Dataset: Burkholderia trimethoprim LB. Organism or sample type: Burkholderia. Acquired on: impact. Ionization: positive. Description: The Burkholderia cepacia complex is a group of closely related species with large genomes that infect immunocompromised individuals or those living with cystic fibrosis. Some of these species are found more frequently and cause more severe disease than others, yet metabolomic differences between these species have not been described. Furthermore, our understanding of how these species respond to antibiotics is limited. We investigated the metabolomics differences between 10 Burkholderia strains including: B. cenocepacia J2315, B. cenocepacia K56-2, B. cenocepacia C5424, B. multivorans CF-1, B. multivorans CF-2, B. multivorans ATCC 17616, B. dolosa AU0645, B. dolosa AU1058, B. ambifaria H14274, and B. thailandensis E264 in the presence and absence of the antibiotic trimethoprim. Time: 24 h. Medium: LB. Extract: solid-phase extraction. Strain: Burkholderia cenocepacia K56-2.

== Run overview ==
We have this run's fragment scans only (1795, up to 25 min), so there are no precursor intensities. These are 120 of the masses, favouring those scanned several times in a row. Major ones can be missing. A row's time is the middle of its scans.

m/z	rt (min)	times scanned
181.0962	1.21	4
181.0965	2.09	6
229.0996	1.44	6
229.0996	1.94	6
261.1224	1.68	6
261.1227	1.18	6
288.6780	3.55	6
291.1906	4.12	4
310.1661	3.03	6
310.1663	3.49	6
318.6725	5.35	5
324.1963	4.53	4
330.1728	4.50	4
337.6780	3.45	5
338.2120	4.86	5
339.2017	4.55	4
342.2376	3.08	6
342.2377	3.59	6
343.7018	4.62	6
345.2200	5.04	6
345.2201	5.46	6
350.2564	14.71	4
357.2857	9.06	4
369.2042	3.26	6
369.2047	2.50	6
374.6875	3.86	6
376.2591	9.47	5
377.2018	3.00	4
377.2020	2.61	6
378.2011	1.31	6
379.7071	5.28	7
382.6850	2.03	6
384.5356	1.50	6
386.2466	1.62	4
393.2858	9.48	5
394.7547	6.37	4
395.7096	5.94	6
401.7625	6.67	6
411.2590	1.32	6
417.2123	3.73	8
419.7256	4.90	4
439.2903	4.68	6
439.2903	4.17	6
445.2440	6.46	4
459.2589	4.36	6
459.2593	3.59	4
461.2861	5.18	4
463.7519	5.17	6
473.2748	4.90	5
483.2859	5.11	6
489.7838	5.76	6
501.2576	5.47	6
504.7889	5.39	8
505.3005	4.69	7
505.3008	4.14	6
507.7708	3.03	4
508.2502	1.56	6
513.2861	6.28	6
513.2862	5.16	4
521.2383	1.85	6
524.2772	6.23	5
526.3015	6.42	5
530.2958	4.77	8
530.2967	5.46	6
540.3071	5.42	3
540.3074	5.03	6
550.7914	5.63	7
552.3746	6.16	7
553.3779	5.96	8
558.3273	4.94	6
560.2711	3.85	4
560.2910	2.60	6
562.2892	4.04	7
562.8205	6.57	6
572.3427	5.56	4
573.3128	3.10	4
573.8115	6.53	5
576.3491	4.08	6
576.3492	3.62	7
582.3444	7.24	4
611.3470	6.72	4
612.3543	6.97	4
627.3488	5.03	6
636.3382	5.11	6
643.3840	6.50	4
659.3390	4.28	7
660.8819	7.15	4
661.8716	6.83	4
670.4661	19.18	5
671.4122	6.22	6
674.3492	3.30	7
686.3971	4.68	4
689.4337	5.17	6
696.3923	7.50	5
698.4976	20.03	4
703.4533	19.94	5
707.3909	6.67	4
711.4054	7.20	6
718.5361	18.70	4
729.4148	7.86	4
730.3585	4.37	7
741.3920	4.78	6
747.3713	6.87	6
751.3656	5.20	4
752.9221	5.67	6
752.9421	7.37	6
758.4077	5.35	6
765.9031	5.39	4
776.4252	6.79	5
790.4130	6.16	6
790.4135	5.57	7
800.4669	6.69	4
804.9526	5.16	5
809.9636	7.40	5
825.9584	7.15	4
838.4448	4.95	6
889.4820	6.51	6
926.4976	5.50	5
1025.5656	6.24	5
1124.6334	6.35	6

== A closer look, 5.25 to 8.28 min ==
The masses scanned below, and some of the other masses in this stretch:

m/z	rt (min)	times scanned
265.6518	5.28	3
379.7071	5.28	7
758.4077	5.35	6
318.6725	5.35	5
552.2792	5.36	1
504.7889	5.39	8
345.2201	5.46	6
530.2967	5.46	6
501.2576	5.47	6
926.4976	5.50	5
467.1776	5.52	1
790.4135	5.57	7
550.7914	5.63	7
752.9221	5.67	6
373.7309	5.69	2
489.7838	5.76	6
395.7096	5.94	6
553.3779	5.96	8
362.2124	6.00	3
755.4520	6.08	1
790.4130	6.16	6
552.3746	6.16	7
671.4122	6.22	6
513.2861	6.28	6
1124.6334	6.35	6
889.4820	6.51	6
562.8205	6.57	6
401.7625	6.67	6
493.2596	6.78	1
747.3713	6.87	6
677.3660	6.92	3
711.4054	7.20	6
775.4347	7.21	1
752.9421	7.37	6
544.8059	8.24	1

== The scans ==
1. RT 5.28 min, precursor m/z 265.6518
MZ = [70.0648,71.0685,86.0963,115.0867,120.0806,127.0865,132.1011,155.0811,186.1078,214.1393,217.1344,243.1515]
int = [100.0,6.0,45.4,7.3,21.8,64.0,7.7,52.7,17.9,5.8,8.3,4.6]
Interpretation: Unassigned.

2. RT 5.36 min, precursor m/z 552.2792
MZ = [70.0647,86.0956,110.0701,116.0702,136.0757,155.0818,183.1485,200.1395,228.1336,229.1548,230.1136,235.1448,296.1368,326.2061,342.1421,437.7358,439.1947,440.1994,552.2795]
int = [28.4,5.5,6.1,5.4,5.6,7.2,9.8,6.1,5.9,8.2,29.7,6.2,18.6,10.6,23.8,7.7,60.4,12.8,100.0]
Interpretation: Tentative composition C27H39N5NaO6+.
Assigned peaks:
70.0647: C4H8N+
86.0956: C5H12N+
116.0702: C5H10NO2+
136.0757: C8H10NO+
228.1336: C10H18N3O3+
552.2795: precursor

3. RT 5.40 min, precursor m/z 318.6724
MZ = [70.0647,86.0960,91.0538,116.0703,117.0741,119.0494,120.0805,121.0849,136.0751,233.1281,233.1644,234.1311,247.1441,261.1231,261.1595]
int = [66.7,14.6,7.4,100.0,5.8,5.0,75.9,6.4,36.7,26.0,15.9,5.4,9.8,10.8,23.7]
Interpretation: Low-mass fragments fit 116.0703 C5H10NO2+, 91.0538 C7H7+, 86.0960 C5H12N+, 70.0647 C4H8N+. Often a marker: 70.0647 (proline immonium); isomers are possible.

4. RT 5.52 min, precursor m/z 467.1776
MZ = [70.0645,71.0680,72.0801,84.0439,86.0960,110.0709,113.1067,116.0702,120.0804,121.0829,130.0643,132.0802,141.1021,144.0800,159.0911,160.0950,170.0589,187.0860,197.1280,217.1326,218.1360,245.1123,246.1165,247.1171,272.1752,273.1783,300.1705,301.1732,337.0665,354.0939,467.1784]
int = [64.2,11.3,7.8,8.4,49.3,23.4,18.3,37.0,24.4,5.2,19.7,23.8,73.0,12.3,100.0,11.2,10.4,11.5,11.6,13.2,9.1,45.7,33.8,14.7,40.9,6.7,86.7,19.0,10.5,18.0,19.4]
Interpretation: Low-mass fragments fit 159.0911 C10H11N2+, 144.0800 C10H10N+, 132.0802 C9H10N+, 130.0643 C9H8N+, 116.0702 C5H10NO2+, 113.1067 C6H13N2+, 86.0960 C5H12N+, 84.0439 C4H6NO+, 72.0801 C4H10N+, 70.0645 C4H8N+. Often a marker: 159.0911 (tryptophan immonium), 130.0643 (indole methylene), 86.0960 (leucine or isoleucine immonium); isomers are possible.

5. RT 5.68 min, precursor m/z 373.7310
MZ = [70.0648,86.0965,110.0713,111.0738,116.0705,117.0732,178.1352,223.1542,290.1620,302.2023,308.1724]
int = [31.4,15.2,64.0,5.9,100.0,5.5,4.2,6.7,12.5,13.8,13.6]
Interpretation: Low-mass fragments fit 116.0705 C5H10NO2+, 86.0965 C5H12N+, 70.0648 C4H8N+. Often a marker: 86.0965 (leucine or isoleucine immonium), 70.0648 (proline immonium); isomers are possible.

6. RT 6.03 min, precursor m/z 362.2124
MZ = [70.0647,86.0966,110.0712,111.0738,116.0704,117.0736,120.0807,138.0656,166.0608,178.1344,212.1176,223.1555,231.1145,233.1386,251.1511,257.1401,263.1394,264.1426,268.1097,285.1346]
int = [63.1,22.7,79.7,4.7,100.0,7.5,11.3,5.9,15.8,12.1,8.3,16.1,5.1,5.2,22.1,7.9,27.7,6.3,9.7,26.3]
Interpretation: Low-mass fragments fit 116.0704 C5H10NO2+, 86.0966 C5H12N+, 70.0647 C4H8N+. Often a marker: 86.0966 (leucine or isoleucine immonium), 70.0647 (proline immonium); isomers are possible.

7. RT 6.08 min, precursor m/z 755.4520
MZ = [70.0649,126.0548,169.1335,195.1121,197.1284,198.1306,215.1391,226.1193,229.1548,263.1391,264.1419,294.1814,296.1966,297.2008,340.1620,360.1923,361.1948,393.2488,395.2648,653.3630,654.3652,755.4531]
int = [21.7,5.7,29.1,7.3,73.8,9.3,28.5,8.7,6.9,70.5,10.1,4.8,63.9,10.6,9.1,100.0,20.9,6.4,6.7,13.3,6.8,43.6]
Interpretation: C39H60N7O8+; most likely C39H59N7O8 as [M+H]+. No structure assigned. The selected precursor is its M+1 isotope peak.

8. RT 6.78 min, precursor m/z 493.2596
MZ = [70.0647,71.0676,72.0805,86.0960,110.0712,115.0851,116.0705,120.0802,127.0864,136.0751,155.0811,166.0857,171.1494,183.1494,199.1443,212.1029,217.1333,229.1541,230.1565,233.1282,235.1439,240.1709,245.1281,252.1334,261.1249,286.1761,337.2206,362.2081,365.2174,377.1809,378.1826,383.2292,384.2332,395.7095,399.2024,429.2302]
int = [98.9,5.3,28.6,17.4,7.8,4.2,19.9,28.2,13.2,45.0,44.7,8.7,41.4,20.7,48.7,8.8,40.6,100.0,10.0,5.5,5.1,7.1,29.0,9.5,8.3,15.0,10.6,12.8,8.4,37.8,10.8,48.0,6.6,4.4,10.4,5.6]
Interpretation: Low-mass fragments fit 171.1494 C9H19N2O+, 116.0705 C5H10NO2+, 86.0960 C5H12N+, 72.0805 C4H10N+, 70.0647 C4H8N+. Often a marker: 86.0960 (leucine or isoleucine immonium), 70.0647 (proline immonium); isomers are possible.

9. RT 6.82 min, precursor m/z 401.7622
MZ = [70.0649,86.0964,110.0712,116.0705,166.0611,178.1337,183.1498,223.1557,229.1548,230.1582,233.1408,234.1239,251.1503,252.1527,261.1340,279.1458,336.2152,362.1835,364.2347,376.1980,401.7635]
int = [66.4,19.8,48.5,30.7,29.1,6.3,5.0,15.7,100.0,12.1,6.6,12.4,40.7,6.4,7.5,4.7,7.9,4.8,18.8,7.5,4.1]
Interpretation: Low-mass fragments fit 116.0705 C5H10NO2+, 86.0964 C5H12N+, 70.0649 C4H8N+. Often a marker: 86.0964 (leucine or isoleucine immonium), 70.0649 (proline immonium); isomers are possible.

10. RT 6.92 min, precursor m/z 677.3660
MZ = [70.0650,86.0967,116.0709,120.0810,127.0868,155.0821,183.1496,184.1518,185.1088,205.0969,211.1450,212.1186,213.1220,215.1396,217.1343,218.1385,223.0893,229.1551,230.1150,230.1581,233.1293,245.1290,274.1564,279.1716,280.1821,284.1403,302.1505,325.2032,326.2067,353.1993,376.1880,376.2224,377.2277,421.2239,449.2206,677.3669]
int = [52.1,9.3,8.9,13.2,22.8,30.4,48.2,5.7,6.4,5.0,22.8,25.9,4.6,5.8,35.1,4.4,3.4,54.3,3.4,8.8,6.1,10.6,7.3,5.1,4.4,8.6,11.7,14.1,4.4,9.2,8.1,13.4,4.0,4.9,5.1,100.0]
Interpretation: C36H49N6O7+; most likely C36H48N6O7 as [M+H]+. No structure assigned.
Assigned peaks:
70.0650: C4H8N+
86.0967: C5H12N+
116.0709: C5H10NO2+
127.0868: C6H11N2O+
155.0821: C7H11N2O2+
205.0969: C11H13N2O2+
212.1186: C13H14N3+
215.1396: C10H19N2O3+
217.1343: C13H17N2O+
229.1551: C11H21N2O3+
233.1293: C13H17N2O2+
245.1290: C14H17N2O2+
353.1993: C25H25N2+
376.2224: C20H30N3O4+
677.3669: precursor

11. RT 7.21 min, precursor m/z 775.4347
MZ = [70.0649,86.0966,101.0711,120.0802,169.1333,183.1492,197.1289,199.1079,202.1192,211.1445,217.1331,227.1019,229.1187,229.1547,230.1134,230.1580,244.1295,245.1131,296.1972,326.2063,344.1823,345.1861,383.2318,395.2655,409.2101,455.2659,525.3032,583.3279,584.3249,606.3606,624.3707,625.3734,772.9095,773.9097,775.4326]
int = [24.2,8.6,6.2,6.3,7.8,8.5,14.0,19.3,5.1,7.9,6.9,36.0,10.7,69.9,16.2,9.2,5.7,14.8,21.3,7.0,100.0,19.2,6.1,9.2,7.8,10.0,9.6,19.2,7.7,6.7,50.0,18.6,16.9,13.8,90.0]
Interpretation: Tentative composition C40H60N6NaO8+. This ion alone may not settle the call.
Assigned peaks:
70.0649: C4H8N+
86.0966: C5H12N+
101.0711: C4H9N2O+
169.1333: C9H17N2O+
217.1331: C13H17N2O+
775.4326: precursor

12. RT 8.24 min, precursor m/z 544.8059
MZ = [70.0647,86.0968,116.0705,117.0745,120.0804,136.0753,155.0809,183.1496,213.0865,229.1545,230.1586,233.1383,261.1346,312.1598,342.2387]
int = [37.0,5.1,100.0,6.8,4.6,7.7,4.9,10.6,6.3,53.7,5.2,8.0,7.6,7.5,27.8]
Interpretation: Low-mass fragments fit 116.0705 C5H10NO2+, 86.0968 C5H12N+, 70.0647 C4H8N+. Often a marker: 70.0647 (proline immonium); isomers are possible.

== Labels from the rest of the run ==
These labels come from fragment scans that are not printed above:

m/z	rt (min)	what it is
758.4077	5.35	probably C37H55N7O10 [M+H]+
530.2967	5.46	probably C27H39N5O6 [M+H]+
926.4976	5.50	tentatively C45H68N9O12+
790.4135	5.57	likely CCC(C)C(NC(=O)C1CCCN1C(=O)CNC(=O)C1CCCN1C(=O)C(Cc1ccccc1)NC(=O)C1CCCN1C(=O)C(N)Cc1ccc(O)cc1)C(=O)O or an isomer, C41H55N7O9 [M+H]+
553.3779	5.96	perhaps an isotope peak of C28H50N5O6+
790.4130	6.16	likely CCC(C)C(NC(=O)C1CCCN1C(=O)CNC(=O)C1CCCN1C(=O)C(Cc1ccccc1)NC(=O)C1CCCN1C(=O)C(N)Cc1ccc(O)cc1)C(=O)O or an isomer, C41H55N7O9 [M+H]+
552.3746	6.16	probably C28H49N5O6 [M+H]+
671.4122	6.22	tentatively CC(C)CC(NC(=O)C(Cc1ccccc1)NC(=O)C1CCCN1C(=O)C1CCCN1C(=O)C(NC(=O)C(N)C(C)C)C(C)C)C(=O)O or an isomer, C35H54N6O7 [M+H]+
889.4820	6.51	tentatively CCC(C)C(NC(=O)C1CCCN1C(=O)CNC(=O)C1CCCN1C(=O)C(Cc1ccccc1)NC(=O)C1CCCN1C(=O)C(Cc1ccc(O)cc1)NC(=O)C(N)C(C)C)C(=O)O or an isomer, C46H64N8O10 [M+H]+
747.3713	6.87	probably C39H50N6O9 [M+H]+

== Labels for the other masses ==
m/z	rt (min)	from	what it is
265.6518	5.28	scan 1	unknown
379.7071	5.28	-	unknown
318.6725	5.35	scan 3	unknown
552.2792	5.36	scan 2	tentatively C27H39N5NaO6+
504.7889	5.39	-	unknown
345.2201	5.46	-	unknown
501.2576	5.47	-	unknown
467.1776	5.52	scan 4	unknown
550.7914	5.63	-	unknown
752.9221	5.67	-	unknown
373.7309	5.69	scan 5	unknown
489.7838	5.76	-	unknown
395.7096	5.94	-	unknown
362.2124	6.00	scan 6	unknown
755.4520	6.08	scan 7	perhaps an isotope peak of C39H60N7O8+
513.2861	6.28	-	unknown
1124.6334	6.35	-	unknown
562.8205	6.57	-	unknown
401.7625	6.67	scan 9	unknown
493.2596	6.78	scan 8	unknown
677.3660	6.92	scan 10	probably C36H48N6O7 [M+H]+
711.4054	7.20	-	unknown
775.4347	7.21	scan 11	tentatively C40H60N6NaO8+
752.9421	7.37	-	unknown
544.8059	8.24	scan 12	unknown